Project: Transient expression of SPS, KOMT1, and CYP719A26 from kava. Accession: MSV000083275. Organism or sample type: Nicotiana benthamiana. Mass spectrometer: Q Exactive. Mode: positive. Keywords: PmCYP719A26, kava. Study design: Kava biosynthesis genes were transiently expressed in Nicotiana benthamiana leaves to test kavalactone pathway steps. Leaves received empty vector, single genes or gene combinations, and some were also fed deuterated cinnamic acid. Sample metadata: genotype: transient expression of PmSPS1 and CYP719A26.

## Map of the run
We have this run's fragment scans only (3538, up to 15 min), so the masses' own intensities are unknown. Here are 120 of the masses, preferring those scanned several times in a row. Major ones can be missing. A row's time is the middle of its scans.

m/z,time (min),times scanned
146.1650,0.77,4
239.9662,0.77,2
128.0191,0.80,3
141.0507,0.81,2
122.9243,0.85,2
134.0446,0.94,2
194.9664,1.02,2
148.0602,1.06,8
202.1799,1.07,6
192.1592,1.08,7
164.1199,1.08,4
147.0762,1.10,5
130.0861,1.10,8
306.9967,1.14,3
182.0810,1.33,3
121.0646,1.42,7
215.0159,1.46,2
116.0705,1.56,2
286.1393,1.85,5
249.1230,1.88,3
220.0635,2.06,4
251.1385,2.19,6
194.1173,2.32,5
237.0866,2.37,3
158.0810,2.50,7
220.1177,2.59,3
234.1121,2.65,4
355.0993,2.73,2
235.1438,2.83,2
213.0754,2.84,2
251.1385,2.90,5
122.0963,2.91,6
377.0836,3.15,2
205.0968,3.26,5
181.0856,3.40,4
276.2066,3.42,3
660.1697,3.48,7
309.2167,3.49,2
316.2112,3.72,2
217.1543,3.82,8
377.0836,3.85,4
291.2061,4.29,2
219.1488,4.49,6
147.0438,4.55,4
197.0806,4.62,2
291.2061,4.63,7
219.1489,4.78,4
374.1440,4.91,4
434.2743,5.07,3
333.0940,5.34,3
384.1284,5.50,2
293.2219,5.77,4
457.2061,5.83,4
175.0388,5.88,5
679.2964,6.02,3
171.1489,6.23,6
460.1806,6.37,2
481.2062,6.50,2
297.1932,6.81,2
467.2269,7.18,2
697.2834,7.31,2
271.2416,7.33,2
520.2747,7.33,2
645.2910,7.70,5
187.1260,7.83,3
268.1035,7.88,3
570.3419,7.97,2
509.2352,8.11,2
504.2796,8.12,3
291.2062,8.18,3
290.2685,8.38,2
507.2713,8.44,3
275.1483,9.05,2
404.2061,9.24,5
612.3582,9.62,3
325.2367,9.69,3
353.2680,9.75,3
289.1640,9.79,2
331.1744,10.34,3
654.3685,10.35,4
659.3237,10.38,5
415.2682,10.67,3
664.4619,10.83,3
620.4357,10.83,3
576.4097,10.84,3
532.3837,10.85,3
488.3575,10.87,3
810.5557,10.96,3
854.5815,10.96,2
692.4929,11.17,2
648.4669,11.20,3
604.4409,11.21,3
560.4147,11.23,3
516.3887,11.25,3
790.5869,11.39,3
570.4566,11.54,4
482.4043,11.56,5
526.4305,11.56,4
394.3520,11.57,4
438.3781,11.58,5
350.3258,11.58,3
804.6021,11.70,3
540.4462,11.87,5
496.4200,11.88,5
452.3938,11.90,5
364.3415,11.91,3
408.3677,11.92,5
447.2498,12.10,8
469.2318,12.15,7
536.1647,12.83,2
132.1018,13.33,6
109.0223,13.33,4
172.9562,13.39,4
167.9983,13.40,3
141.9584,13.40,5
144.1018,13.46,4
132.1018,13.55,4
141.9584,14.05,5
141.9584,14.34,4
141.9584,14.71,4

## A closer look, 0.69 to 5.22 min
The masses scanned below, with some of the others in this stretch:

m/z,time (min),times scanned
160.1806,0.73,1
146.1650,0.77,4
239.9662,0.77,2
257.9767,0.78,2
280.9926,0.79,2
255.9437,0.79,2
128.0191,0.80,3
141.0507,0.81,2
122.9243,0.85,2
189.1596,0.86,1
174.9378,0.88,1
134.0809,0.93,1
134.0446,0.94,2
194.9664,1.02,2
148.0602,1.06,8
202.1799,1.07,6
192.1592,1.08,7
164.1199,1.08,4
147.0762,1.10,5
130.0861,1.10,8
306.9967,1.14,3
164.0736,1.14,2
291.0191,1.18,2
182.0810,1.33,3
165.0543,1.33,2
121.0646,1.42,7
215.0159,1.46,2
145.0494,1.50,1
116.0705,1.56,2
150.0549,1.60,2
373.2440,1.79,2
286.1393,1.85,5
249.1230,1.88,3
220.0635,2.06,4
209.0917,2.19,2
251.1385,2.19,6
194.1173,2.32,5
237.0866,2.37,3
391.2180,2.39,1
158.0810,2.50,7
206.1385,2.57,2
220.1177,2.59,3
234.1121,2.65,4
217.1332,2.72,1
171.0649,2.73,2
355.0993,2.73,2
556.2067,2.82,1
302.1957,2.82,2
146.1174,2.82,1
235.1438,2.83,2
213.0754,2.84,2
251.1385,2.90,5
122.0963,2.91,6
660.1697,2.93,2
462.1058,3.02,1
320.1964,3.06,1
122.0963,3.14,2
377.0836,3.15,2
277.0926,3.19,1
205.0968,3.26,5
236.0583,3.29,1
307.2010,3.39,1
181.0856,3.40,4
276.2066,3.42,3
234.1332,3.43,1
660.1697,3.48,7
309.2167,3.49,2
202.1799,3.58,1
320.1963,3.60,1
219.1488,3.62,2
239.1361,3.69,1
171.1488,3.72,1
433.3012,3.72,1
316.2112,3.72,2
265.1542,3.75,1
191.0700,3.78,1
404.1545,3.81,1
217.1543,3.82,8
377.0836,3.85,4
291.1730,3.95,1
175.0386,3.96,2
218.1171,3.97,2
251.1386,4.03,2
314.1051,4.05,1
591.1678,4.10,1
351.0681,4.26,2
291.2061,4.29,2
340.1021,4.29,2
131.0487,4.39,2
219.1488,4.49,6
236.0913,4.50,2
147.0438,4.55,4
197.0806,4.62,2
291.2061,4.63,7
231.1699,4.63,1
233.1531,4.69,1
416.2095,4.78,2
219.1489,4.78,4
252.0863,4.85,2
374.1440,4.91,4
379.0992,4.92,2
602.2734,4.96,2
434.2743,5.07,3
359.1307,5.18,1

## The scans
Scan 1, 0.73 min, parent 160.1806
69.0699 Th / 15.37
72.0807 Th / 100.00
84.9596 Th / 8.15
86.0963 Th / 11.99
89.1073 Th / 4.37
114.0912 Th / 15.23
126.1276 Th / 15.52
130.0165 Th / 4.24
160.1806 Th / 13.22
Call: Composition C8H22N3+; not identified further. Likely class: Organonitrogen compounds.
Peaks: 160.1806 precursor; 89.1073 C4H13N2+ loss of C4H9N; 86.0963 C5H12N+ loss of C3H10N2; 72.0807 C4H10N+ loss of C4H12N2; 69.0699 C5H9+

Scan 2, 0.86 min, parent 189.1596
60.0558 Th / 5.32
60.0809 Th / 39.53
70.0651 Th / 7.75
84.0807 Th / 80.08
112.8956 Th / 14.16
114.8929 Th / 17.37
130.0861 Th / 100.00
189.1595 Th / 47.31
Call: Composition C9H21N2O2+; not identified further. Likely class: Carboxylic acids and derivatives.
Peaks: 189.1595 precursor; 130.0861 C6H12NO2+ loss of C3H9N; 84.0807 C5H10N+; 70.0651 C4H8N+; 60.0809 C3H10N+

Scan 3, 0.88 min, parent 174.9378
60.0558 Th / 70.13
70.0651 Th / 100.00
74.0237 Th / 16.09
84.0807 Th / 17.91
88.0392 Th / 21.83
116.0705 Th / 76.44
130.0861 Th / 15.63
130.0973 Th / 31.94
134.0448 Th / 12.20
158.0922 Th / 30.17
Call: No annotation.

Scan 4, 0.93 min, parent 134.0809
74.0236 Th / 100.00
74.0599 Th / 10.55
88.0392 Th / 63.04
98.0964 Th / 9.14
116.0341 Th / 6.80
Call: Composition C5H12NO3+; not identified further.
Peaks: 88.0392 C3H6NO2+ loss of C2H6O; 74.0599 C3H8NO+ loss of C2H4O2; 74.0236 C2H4NO2+ loss of C3H8O

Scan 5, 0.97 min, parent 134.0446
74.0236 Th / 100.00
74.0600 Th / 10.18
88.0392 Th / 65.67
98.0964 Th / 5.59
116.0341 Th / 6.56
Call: Composition C4H8NO4+; not identified further.
Peaks: 116.0341 C4H6NO3+ loss of H2O; 88.0392 C3H6NO2+ loss of CH2O2; 74.0236 C2H4NO2+ loss of C2H4O2

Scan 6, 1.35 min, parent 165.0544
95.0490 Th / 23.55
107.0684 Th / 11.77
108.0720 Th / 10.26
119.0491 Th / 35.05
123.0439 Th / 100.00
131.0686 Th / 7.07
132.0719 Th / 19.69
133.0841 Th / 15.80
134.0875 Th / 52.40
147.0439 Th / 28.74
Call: Composition C9H9O3+; not identified further.
Peaks: 147.0439 C9H7O2+ loss of H2O; 123.0439 C7H7O2+ loss of C2H2O; 119.0491 C8H7O+ loss of CH2O2; 95.0490 C6H7O+ loss of C3H2O2

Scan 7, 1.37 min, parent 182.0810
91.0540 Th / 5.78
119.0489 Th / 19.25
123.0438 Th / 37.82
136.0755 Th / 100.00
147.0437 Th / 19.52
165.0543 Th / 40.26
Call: Putatively Tyrosine (C9H11NO3, [M+H]+): NC(Cc1ccc(O)cc1)C(=O)O. (Organic acids and derivatives / Carboxylic acids and derivatives).
Peaks: 165.0543 C9H9O3+ loss of NH3; 147.0437 C9H7O2+ loss of H2O + NH3; 136.0755 C8H10NO+ loss of CH2O2; 123.0438 C7H7O2+ loss of C2H5NO; 119.0489 C8H7O+ loss of CH5NO2; 91.0540 C7H7+ loss of C2H5NO3

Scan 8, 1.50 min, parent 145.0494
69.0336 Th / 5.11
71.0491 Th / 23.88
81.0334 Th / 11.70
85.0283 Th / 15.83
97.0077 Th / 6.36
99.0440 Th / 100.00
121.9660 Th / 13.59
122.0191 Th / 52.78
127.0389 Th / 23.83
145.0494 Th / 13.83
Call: Composition C6H9O4+; not identified further.
Peaks: 145.0494 precursor; 127.0389 C6H7O3+ loss of H2O; 99.0440 C5H7O2+ loss of CH2O2; 85.0283 C4H5O2+ loss of C2H4O2; 81.0334 C5H5O+ loss of CH2O2 + H2O; 71.0491 C4H7O+ loss of C2H2O3; 69.0336 C4H5O+ loss of C2H4O3

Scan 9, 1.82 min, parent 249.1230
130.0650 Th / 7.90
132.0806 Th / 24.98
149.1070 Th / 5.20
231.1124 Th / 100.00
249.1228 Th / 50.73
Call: Likely formula C13H16N2O3 ([M+H]+, ion C13H17N2O3+). Likely class: Pyridines and derivatives.
Chance of each structure for C13H16N2O3 [M+H]+: 4-oxo-4-(2-pyridin-3-ylpyrrolidin-1-yl)butanoic acid, O=C(O)CCC(=O)N1CCCC1c1cccnc1 (in silico), p=18%; not listed, p=82%
Peaks: 249.1228 precursor; 231.1124 C13H15N2O2+ loss of H2O; 149.1070 C9H13N2+; 132.0806 C9H10N+; 130.0650 C9H8N+

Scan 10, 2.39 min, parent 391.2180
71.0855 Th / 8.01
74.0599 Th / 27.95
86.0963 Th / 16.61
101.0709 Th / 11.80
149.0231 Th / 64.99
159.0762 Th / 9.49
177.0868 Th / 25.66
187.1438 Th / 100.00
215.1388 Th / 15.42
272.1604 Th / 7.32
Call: Likely formula C16H30N4O7 ([M+H]+, ion C16H31N4O7+). Likely class: Polypeptides.
Peaks: 272.1604 C12H22N3O4+; 215.1388 C10H19N2O3+; 187.1438 C9H19N2O2+; 177.0868 C6H13N2O4+; 159.0762 C6H11N2O3+; 149.0231 C8H5O3+; 101.0709 C4H9N2O+; 86.0963 C5H12N+; 74.0599 C3H8NO+; 71.0855 C5H11+

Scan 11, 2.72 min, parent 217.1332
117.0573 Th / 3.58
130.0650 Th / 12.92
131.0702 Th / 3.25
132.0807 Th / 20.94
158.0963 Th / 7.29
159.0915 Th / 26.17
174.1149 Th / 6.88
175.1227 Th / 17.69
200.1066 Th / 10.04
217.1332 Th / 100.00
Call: Likely formula C13H16N2O ([M+H]+, ion C13H17N2O+).
Peaks: 217.1332 precursor; 200.1066 C13H14NO+ loss of NH3; 175.1227 C11H15N2+ loss of C2H2O; 174.1149 C11H14N2+•; 159.0915 C10H11N2+ loss of C3H6O; 158.0963 C11H12N+ loss of C2H5NO; 132.0807 C9H10N+ loss of C4H7NO; 130.0650 C9H8N+ loss of C4H9NO; 117.0573 C8H7N+•

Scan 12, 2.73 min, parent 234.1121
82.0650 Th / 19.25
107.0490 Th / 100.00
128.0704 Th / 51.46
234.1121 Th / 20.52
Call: Composition C13H16NO3+; not identified further.
Peaks: 234.1121 precursor; 128.0704 C6H10NO2+; 107.0490 C7H7O+; 82.0650 C5H8N+

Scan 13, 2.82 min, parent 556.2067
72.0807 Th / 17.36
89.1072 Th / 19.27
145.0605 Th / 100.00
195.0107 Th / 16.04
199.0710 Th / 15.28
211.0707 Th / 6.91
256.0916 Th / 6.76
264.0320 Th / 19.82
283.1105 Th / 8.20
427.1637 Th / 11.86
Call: Likely formula C23H33N5O9S ([M+H]+, ion C23H34N5O9S+).
Peaks: 427.1637 C18H27N4O6S+; 264.0320 C12H10NO4S+; 256.0916 C10H14N3O5+; 211.0707 C9H11N2O4+; 199.0710 C8H11N2O4+; 195.0107 C9H7O3S+; 145.0605 C5H9N2O3+; 89.1072 C4H13N2+; 72.0807 C4H10N+

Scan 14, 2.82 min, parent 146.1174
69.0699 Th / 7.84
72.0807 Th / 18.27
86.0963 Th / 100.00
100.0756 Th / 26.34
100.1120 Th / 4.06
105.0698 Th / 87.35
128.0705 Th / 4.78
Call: Composition C7H16NO2+; not identified further. Likely class: Carboxylic acids and derivatives.
Peaks: 100.1120 C6H14N+ loss of CH2O2; 100.0756 C5H10NO+ loss of C2H6O; 86.0963 C5H12N+ loss of C2H4O2; 72.0807 C4H10N+ loss of C3H6O2; 69.0699 C5H9+ loss of C2H7NO2

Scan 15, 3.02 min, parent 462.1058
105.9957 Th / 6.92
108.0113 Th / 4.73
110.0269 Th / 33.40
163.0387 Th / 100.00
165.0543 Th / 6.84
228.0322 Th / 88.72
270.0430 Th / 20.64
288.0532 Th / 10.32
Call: Composition C18H24NO11S+; not identified further.
Peaks: 288.0532 C11H14NO6S+; 270.0430 C11H12NO5S+; 228.0322 C9H10NO4S+; 165.0543 C9H9O3+; 163.0387 C9H7O3+; 110.0269 C2H8NO2S+; 108.0113 C2H6NO2S+; 105.9957 C2H4NO2S+

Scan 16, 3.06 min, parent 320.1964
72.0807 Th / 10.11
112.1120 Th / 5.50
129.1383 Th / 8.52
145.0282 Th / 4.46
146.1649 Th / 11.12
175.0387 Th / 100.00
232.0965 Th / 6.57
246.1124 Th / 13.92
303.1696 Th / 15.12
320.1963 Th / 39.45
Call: Likely formula C17H25N3O3 ([M+H]+, ion C17H26N3O3+).
Chance of each structure for C17H25N3O3 [M+H]+: NCCCNCCCCNC(=O)C=Cc1ccc2c(c1)OCO2 (in silico), p=16%; not listed, p=84%
Peaks: 320.1963 precursor; 303.1696 C17H23N2O3+ loss of NH3; 246.1124 C14H16NO3+ loss of C3H10N2; 232.0965 C13H14NO3+ loss of C4H12N2; 175.0387 C10H7O3+; 146.1649 C7H20N3+; 145.0282 C9H5O2+; 129.1383 C7H17N2+; 112.1120 C7H14N+; 72.0807 C4H10N+

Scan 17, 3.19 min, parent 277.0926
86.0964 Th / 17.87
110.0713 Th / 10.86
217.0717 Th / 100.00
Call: Ion formula probably C12H13N4O4+.
Peaks: 217.0717 C10H9N4O2+ loss of C2H4O2; 110.0713 C5H8N3+

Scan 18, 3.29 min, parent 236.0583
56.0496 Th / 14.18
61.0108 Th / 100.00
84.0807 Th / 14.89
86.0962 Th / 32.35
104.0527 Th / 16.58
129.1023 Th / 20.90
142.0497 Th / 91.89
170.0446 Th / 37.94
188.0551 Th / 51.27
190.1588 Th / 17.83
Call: Likely formula C8H13NO5S ([M+H]+, ion C8H14NO5S+). Likely class: Carboxylic acids and derivatives.
Chance of each structure for C8H13NO5S [M+H]+: 2-[(2-carboxyacetyl)amino]-4-methylsulfanylbutanoic acid, CSCCC(NC(=O)CC(=O)O)C(=O)O (in silico), p=15%; CSCCC(NC(=O)C(=O)CO)C(=O)O (in silico), p=3%; not listed, p=82%
Peaks: 188.0551 C7H10NO5+ loss of CH4S; 170.0446 C7H8NO4+; 142.0497 C6H8NO3+ loss of C2H6O2S; 104.0527 C4H10NS+; 86.0962 C5H12N+; 84.0807 C5H10N+; 61.0108 C2H5S+; 56.0496 C3H6N+

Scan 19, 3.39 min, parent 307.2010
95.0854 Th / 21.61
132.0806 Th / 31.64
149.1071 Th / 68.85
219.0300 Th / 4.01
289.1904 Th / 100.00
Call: Likely formula C17H26N2O3 ([M+H]+, ion C17H27N2O3+).
Chance of each structure for C17H26N2O3 [M+H]+: CC(O)C(O)CCCCC(=O)N1CCCC1c1cccnc1 (in silico), p=7%; O=C(CCCCCC(O)CO)N1CCCC1c1cccnc1 (in silico), p=3%; not listed, p=90%
Peaks: 289.1904 C17H25N2O2+ loss of H2O; 149.1071 C9H13N2+; 132.0806 C9H10N+; 95.0854 C7H11+

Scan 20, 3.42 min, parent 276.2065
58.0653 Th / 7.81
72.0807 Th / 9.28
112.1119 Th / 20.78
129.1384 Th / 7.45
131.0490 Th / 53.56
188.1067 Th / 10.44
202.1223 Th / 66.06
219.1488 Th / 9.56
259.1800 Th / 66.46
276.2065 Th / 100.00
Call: Likely formula C16H25N3O ([M+H]+, ion C16H26N3O+). Likely class: Benzene and substituted derivatives.
Chance of each structure for C16H25N3O [M+H]+: N-[4-(3-aminopropylamino)butyl]-3-phenylprop-2-enamide, NCCCNCCCCNC(=O)C=Cc1ccccc1 (in silico), p=22%; not listed, p=78%
Peaks: 276.2065 precursor; 259.1800 C16H23N2O+ loss of NH3; 219.1488 C13H19N2O+ loss of C3H7N; 202.1223 C13H16NO+ loss of C3H10N2; 188.1067 C12H14NO+ loss of C4H12N2; 131.0490 C9H7O+; 129.1384 C7H17N2+; 112.1119 C7H14N+; 72.0807 C4H10N+; 58.0653 C3H8N+

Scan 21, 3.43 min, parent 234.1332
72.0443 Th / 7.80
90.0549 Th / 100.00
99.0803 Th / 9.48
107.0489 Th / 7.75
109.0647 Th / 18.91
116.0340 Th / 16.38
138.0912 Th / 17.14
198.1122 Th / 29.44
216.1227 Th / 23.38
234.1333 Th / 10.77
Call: Likely formula C10H19NO5 ([M+H]+, ion C10H20NO5+).
Chance of each structure for C10H19NO5 [M+H]+: CC(O)C(C)(C)C(O)C(=O)NCCC(=O)O, p=20%; CCC(C)(CO)C(O)C(=O)NCCC(=O)O (in silico), p=10%; CC(C)(CCO)C(O)C(=O)NCCC(=O)O, p=3%; not listed, p=67%
Peaks: 234.1333 precursor; 216.1227 C10H18NO4+ loss of H2O; 198.1122 C10H16NO3+ loss of 2 H2O; 138.0912 C8H12NO+; 116.0340 C4H6NO3+; 109.0647 C7H9O+; 107.0489 C7H7O+; 99.0803 C6H11O+; 90.0549 C3H8NO2+; 72.0443 C3H6NO+

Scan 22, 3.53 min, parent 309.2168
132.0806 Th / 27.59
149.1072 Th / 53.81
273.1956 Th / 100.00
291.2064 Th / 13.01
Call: Likely formula C17H28N2O3 ([M+H]+, ion C17H29N2O3+). Likely class: Pyridines and derivatives.
Peaks: 291.2064 C17H27N2O2+ loss of H2O; 273.1956 C17H25N2O+ loss of 2 H2O; 149.1072 C9H13N2+; 132.0806 C9H10N+

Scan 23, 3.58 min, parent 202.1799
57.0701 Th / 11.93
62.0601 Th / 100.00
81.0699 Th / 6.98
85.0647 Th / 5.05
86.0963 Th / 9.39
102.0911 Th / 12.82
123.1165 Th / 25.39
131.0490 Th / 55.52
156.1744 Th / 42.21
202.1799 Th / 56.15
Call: [M+H]+ of C11H23NO2, probably 4-Hydroxy-1-(2-hydroxyethyl)-2,2,6,6-tetramethylpiperidine, CC1(C)CC(O)CC(C)(C)N1CCO.
Chance of each structure for C11H23NO2 [M+H]+: 4-Hydroxy-1-(2-hydroxyethyl)-2,2,6,6-tetramethylpiperidine, CC1(C)CC(O)CC(C)(C)N1CCO, p=80%; not listed, p=20%
Peaks: 202.1799 precursor; 156.1744 C10H22N+ loss of CH2O2; 123.1165 C9H15+; 102.0911 C5H12NO+; 86.0963 C5H12N+; 85.0647 C5H9O+; 81.0699 C6H9+; 62.0601 C2H8NO+; 57.0701 C4H9+

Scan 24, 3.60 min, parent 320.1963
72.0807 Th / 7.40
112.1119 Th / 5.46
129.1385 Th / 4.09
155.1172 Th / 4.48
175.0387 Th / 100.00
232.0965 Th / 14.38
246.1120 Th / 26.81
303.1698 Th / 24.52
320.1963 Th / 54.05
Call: Likely formula C17H25N3O3 ([M+H]+, ion C17H26N3O3+).
Chance of each structure for C17H25N3O3 [M+H]+: NCCCNCCCCNC(=O)C=Cc1ccc2c(c1)OCO2 (in silico), p=16%; not listed, p=84%
Peaks: 320.1963 precursor; 303.1698 C17H23N2O3+ loss of NH3; 246.1120 C14H16NO3+ loss of C3H10N2; 232.0965 C13H14NO3+ loss of C4H12N2; 175.0387 C10H7O3+; 155.1172 C8H15N2O+; 129.1385 C7H17N2+; 112.1119 C7H14N+; 72.0807 C4H10N+

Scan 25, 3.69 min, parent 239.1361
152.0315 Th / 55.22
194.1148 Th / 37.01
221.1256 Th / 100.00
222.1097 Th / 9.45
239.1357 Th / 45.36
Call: Likely formula C10H20N2O3 ([M+Na]+, ion C10H20N2NaO3+). Likely class: Carboxylic acids and derivatives.
Chance of each structure for C10H20N2O3 [M+Na]+: 5-amino-5-oxo-2-(pentylamino)pentanoic acid, CCCCCNC(CCC(N)=O)C(=O)O, p=5%; 5-amino-2-(3-methylbutylamino)-5-oxopentanoic acid, CC(C)CCNC(CCC(N)=O)C(=O)O, p=3%; 5-amino-5-oxo-2-(pentan-2-ylamino)pentanoic acid, CCCC(C)NC(CCC(N)=O)C(=O)O, p=3%; not listed, p=89%
Peaks: 239.1357 precursor; 222.1097 C10H17NNaO3+ loss of NH3; 221.1256 C10H18N2NaO2+ loss of H2O; 194.1148 C9H17NNaO2+ loss of CH3NO; 152.0315 C5H7NNaO3+ loss of C5H13N

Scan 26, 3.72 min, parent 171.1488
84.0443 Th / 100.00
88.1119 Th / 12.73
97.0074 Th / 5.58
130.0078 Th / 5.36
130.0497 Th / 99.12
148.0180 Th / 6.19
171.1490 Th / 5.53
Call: Likely formula C9H18N2O ([M+H]+, ion C9H19N2O+). A better scan would help confirm this.
Peaks: 171.1490 precursor; 88.1119 C5H14N+ loss of C4H5NO; 84.0443 C4H6NO+ loss of C5H13N

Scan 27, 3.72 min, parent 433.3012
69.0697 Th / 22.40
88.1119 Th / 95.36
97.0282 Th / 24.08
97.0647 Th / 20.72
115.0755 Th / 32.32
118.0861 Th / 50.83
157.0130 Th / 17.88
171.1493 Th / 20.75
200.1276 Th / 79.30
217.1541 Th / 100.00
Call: Appears at about the same time as scan 25, and the two masses fit one molecule, C10H20N2O3, as [M+Na]+ there and [2M+H]+ here. That would make the ion C20H41N4O6+.
Peaks: 217.1541 C10H21N2O3+; 200.1276 C10H18NO3+; 171.1493 C9H19N2O+; 157.0130 C6H5O5+; 118.0861 C5H12NO2+; 115.0755 C6H11O2+; 97.0647 C6H9O+; 97.0282 C5H5O2+; 88.1119 C5H14N+; 69.0697 C5H9+

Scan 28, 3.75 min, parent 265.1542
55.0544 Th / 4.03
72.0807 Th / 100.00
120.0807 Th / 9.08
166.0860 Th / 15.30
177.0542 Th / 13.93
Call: Likely Valylphenylalanine, CC(C)C(N)C(=O)NC(Cc1ccccc1)C(=O)O or a close isomer (C14H20N2O3, [M+H]+). Likely class: Carboxylic acids and derivatives.
Peaks: 177.0542 C10H9O3+ loss of C4H12N2; 166.0860 C9H12NO2+ loss of C5H9NO; 120.0807 C8H10N+; 72.0807 C4H10N+; 55.0544 C4H7+

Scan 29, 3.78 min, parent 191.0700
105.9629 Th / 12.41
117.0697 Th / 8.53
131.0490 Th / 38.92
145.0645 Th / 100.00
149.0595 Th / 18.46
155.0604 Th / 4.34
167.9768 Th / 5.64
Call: Composition C11H11O3+; not identified further.
Peaks: 149.0595 C9H9O2+ loss of C2H2O; 145.0645 C10H9O+ loss of CH2O2; 131.0490 C9H7O+ loss of C2H4O2; 117.0697 C9H9+ loss of C2H2O3

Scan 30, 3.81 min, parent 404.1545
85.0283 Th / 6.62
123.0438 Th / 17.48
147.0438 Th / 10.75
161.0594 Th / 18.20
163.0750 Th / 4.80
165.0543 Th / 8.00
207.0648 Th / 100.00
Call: Likely formula C17H22O10 ([M+NH4]+, ion C17H26NO10+).
Peaks: 207.0648 C11H11O4+; 165.0543 C9H9O3+; 163.0750 C10H11O2+; 161.0594 C10H9O2+; 147.0438 C9H7O2+; 123.0438 C7H7O2+; 85.0283 C4H5O2+

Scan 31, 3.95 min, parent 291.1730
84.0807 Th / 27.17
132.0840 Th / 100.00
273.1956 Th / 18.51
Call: Likely formula C13H26N2O3S ([M+H]+, ion C13H27N2O3S+). Likely class: Carboxylic acids and derivatives.
Peaks: 132.0840 C6H14NS+; 84.0807 C5H10N+

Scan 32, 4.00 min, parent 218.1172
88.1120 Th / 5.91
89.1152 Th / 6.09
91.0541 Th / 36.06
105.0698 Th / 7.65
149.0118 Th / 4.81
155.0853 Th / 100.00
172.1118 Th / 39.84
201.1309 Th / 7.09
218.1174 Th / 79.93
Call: Likely formula C13H15NO2 ([M+H]+, ion C13H16NO2+).
Chance of each structure for C13H15NO2 [M+H]+: 2-amino-3-(cyclodecapentaenyl)propanoic acid, NC(Cc1ccccccccc1)C(=O)O, p=7%; 4-(2-phenylethyl)-2,3-dihydro-1H-pyrrole-2-carboxylic acid, O=C(O)C1CC(CCc2ccccc2)=CN1, p=3%; not listed, p=90%
Peaks: 218.1174 precursor; 172.1118 C12H14N+ loss of CH2O2; 155.0853 C12H11+ loss of CH5NO2; 105.0698 C8H9+; 91.0541 C7H7+

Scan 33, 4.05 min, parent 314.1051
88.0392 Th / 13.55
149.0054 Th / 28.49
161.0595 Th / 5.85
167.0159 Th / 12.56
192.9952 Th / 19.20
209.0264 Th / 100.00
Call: Likely formula C14H19NO5S ([M+H]+, ion C14H20NO5S+).
Chance of each structure for C14H19NO5S [M+H]+: S-sinapyl-cysteine, COc1cc(C=CCSCC(N)C(=O)O)cc(OC)c1O, p=11%; not listed, p=89%
Peaks: 209.0264 C10H9O3S+; 167.0159 C8H7O2S+; 161.0595 C10H9O2+; 149.0054 C8H5OS+; 88.0392 C3H6NO2+

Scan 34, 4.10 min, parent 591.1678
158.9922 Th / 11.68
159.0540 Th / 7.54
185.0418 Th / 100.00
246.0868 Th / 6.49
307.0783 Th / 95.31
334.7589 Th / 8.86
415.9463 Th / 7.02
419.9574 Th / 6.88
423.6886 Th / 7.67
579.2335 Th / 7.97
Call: Ion formula probably C26H32NaO14+. This ion alone may not settle the call.
Peaks: 307.0783 C13H16NaO7+; 185.0418 C6H10NaO5+; 158.9922 C5H3O6+

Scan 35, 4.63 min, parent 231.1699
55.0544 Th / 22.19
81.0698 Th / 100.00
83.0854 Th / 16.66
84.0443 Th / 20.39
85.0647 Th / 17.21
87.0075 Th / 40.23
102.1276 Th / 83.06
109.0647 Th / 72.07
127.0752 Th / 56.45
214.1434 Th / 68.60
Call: [M+H]+ of C11H22N2O3; best candidate, uncertain: 2-amino-5-(hexylamino)-5-oxopentanoic acid, CCCCCCNC(=O)CCC(N)C(=O)O. Likely class: Carboxylic acids and derivatives.
Chance of each structure for C11H22N2O3 [M+H]+: 2-amino-5-(hexylamino)-5-oxopentanoic acid, CCCCCCNC(=O)CCC(N)C(=O)O, p=61%; not listed, p=39%
Peaks: 214.1434 C11H20NO3+ loss of NH3; 127.0752 C7H11O2+; 109.0647 C7H9O+; 102.1276 C6H16N+; 87.0075 C3H3O3+; 85.0647 C5H9O+; 84.0443 C4H6NO+; 83.0854 C6H11+; 81.0698 C6H9+; 55.0544 C4H7+

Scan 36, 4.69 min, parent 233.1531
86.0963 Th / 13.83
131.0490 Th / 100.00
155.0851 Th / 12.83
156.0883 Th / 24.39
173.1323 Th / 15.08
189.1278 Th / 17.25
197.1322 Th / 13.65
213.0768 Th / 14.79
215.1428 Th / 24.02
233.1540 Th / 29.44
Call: Neutral losses: H2O to 215.1428, 2 H2O to 197.1322, C2H4O2 to 173.1323. Small ions: 173.1323 C13H17+, 86.0963 C5H12N+.

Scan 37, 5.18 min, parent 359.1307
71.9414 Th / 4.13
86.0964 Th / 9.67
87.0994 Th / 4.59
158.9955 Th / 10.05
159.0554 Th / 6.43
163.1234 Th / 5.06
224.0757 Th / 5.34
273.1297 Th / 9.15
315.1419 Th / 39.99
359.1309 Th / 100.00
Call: Neutral losses: CO2 to 315.1419, C3H2O3 to 273.1297. Small ions: 86.0964 C5H12N+.

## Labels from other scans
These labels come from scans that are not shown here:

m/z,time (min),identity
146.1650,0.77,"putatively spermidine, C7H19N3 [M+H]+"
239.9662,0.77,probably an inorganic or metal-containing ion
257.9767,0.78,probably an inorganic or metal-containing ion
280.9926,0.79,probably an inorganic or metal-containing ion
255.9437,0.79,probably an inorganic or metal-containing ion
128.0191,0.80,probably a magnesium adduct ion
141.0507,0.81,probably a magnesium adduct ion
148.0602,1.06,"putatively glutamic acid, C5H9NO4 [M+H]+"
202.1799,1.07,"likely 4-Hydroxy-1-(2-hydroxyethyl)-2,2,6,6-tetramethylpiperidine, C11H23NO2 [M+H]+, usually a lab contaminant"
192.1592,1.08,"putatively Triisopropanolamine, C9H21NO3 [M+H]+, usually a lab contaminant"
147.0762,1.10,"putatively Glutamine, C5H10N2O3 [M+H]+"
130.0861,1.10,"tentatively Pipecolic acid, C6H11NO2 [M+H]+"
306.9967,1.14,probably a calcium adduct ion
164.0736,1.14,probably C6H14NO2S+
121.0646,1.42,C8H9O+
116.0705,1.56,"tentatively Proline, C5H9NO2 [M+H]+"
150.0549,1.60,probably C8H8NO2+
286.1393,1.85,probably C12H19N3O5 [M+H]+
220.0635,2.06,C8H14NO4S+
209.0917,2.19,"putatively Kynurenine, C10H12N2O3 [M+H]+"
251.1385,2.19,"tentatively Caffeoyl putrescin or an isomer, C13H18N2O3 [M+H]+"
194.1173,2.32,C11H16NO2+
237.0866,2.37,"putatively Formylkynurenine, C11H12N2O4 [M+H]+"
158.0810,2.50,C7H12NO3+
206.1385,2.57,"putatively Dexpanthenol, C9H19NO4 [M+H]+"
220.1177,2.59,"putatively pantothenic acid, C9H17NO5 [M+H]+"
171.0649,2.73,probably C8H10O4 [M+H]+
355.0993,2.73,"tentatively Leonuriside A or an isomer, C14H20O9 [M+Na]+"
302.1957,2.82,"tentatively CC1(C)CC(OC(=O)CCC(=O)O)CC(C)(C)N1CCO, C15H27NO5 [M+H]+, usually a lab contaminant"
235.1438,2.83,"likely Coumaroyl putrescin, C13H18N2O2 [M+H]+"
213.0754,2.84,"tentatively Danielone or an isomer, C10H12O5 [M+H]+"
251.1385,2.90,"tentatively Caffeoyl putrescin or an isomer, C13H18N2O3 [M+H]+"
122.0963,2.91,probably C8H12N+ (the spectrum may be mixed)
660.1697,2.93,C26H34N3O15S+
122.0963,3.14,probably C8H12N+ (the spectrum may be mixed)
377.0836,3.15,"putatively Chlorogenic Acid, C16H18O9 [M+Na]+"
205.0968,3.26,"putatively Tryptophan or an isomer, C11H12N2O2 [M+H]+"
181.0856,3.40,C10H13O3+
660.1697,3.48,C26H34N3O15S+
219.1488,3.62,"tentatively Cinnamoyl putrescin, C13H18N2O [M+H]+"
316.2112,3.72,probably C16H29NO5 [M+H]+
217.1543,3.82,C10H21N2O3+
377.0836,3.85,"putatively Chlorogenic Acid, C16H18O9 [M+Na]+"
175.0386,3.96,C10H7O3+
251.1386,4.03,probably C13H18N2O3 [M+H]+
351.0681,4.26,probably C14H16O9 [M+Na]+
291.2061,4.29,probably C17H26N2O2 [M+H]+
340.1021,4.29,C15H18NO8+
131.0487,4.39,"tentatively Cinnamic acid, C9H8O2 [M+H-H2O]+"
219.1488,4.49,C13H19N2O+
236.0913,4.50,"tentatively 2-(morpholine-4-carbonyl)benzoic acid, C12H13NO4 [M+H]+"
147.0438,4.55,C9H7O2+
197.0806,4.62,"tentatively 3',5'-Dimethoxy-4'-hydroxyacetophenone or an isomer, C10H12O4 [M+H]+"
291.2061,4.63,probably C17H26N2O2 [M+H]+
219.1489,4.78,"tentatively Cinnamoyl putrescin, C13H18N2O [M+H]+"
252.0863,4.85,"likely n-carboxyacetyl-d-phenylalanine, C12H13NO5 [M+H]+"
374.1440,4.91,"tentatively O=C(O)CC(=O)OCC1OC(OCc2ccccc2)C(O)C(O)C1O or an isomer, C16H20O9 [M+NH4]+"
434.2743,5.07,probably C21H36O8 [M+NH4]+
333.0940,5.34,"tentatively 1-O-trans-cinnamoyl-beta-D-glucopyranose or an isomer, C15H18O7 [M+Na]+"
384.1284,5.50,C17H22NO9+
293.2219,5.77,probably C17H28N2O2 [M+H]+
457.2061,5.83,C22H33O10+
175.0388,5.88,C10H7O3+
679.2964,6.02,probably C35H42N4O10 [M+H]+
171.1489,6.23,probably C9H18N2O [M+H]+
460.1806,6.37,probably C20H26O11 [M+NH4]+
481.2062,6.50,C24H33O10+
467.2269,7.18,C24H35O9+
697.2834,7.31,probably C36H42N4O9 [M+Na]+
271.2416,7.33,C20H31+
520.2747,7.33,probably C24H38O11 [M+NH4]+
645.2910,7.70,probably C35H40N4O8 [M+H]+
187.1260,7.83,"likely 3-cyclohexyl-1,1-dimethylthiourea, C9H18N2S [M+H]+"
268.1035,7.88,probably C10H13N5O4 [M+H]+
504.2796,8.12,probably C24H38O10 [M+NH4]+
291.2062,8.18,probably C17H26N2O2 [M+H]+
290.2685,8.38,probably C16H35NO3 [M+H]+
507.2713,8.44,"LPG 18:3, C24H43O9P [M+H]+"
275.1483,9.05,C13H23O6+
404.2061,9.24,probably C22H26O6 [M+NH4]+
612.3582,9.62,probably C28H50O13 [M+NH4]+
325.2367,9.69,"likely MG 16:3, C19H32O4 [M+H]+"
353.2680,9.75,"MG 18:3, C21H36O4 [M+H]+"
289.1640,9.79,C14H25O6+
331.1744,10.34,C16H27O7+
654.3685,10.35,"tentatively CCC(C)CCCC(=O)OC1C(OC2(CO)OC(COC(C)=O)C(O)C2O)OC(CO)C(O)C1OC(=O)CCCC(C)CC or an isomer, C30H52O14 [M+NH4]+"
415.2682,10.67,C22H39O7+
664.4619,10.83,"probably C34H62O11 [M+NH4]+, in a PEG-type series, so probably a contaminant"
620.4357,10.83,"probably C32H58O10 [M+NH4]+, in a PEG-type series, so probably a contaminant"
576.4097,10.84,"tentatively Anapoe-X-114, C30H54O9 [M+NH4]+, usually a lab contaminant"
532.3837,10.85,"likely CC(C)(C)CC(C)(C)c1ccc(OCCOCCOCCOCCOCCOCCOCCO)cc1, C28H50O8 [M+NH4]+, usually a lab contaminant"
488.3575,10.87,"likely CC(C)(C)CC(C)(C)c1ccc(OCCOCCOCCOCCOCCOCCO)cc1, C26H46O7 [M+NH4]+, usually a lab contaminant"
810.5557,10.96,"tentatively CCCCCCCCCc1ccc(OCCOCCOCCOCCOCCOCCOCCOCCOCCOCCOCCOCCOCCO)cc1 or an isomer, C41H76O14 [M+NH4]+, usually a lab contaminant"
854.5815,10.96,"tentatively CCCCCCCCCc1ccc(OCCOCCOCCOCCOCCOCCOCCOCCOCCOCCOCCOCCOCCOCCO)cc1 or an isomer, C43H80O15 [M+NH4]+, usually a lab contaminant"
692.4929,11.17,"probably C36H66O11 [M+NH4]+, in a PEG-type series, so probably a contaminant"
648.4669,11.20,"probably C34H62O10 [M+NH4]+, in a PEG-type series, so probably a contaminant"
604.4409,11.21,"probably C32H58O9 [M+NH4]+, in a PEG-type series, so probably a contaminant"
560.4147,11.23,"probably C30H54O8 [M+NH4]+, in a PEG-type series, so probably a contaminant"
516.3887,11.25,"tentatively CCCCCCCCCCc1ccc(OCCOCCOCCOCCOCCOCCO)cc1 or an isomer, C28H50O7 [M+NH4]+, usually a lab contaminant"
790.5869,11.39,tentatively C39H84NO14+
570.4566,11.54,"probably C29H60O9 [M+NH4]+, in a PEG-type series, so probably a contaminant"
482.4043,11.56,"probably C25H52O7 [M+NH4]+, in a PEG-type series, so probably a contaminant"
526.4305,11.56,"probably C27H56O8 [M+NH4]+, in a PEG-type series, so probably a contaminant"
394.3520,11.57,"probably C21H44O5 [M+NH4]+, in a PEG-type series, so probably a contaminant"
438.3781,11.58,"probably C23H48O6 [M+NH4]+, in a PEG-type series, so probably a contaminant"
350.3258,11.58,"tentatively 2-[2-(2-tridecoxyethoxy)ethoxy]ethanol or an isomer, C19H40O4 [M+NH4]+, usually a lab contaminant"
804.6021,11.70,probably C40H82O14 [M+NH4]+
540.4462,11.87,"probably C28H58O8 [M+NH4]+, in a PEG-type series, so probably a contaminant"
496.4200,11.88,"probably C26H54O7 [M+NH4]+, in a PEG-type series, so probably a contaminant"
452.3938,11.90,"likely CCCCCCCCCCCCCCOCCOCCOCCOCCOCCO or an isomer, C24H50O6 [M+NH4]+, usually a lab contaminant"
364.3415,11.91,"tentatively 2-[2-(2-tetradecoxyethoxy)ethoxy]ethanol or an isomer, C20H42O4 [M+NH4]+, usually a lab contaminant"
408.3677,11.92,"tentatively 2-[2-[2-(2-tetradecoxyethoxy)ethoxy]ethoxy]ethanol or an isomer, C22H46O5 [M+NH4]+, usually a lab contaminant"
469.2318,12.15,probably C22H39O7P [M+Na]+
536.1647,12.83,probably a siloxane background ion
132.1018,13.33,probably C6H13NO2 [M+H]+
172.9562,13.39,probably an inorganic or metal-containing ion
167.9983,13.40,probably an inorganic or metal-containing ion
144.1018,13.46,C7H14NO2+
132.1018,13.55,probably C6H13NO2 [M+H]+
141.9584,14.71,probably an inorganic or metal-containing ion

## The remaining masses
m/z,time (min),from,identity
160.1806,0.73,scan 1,C8H22N3+
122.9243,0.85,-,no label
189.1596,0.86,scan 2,C9H21N2O2+
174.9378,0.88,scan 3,no label
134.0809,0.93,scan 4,C5H12NO3+
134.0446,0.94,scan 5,C4H8NO4+
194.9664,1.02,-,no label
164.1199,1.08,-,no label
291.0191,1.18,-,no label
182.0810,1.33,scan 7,"putatively Tyrosine, C9H11NO3 [M+H]+"
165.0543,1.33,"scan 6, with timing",probably [M+H-NH3]+ of the molecule that gives 182.0810 (putatively Tyrosine)
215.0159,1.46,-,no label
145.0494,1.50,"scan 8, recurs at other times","C6H9O4+ (perhaps background, or a peak's tail)"
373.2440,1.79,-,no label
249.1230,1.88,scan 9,probably C13H16N2O3 [M+H]+
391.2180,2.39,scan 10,probably C16H30N4O7 [M+H]+
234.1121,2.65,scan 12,C13H16NO3+
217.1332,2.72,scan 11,probably C13H16N2O [M+H]+
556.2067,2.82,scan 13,probably C23H33N5O9S [M+H]+
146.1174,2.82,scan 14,C7H16NO2+
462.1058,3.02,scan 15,C18H24NO11S+
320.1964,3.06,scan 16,probably C17H25N3O3 [M+H]+
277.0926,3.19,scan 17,tentatively C12H13N4O4+
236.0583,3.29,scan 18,probably C8H13NO5S [M+H]+
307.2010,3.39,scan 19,probably C17H26N2O3 [M+H]+
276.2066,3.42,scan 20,probably C16H25N3O [M+H]+
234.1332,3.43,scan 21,probably C10H19NO5 [M+H]+
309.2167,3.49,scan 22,probably C17H28N2O3 [M+H]+
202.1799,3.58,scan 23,"likely 4-Hydroxy-1-(2-hydroxyethyl)-2,2,6,6-tetramethylpiperidine, C11H23NO2 [M+H]+, usually a lab contaminant"
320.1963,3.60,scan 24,probably C17H25N3O3 [M+H]+
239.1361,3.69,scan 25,probably C10H20N2O3 [M+Na]+
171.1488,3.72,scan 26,probably C9H18N2O [M+H]+
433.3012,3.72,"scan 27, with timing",probably [2M+H]+ of the molecule that gives 239.1361 (C10H20N2O3)
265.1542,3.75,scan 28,"likely Valylphenylalanine or an isomer, C14H20N2O3 [M+H]+"
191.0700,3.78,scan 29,C11H11O3+
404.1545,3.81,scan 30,probably C17H22O10 [M+NH4]+
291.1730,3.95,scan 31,probably C13H26N2O3S [M+H]+
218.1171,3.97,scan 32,probably C13H15NO2 [M+H]+
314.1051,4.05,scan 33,probably C14H19NO5S [M+H]+
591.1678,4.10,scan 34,tentatively C26H32NaO14+
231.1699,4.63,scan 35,"tentatively 2-amino-5-(hexylamino)-5-oxopentanoic acid, C11H22N2O3 [M+H]+"
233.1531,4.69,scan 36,no label
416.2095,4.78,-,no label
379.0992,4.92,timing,probably [M+Na]+ of the molecule that gives 374.1440 (tentatively O=C(O)CC(=O)OCC1OC(OCc2ccccc2)C(O)C(O)C1O or an isomer)
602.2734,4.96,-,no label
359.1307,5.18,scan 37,no label
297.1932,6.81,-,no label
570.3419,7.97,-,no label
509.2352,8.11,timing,probably [M+Na]+ of the molecule that gives 504.2796 (C24H38O10)
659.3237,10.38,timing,probably [M+Na]+ of the molecule that gives 654.3685 (C30H52O14)
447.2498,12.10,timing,probably [M+H]+ of the molecule that gives 469.2318 (C22H39O7P)
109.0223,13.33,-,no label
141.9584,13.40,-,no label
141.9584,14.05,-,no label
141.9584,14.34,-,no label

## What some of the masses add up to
- At 1.33 min, 2 masses probably come from one molecule, putatively Tyrosine (C9H11NO3): 182.0810 [M+H]+ and 165.0543 [M+H-NH3]+.
- At 3.69 min, 2 masses probably come from one molecule, C10H20N2O3: 239.1361 [M+Na]+ and 433.3012 [2M+H]+.
- At 4.91 min, 2 masses probably come from one molecule, tentatively O=C(O)CC(=O)OCC1OC(OCc2ccccc2)C(O)C(O)C1O or an isomer (C16H20O9): 374.1440 [M+NH4]+ and 379.0992 [M+Na]+.
- At 8.12 min, 2 masses probably come from one molecule, C24H38O10: 504.2796 [M+NH4]+ and 509.2352 [M+Na]+.
- At 10.35 min, 2 masses probably come from one molecule, tentatively CCC(C)CCCC(=O)OC1C(OC2(CO)OC(COC(C)=O)C(O)C2O)OC(CO)C(O)C1OC(=O)CCCC(C)CC or an isomer (C30H52O14): 654.3685 [M+NH4]+ and 659.3237 [M+Na]+.
- At 12.15 min, 2 masses probably come from one molecule, C22H39O7P: 469.2318 [M+Na]+ and 447.2498 [M+H]+.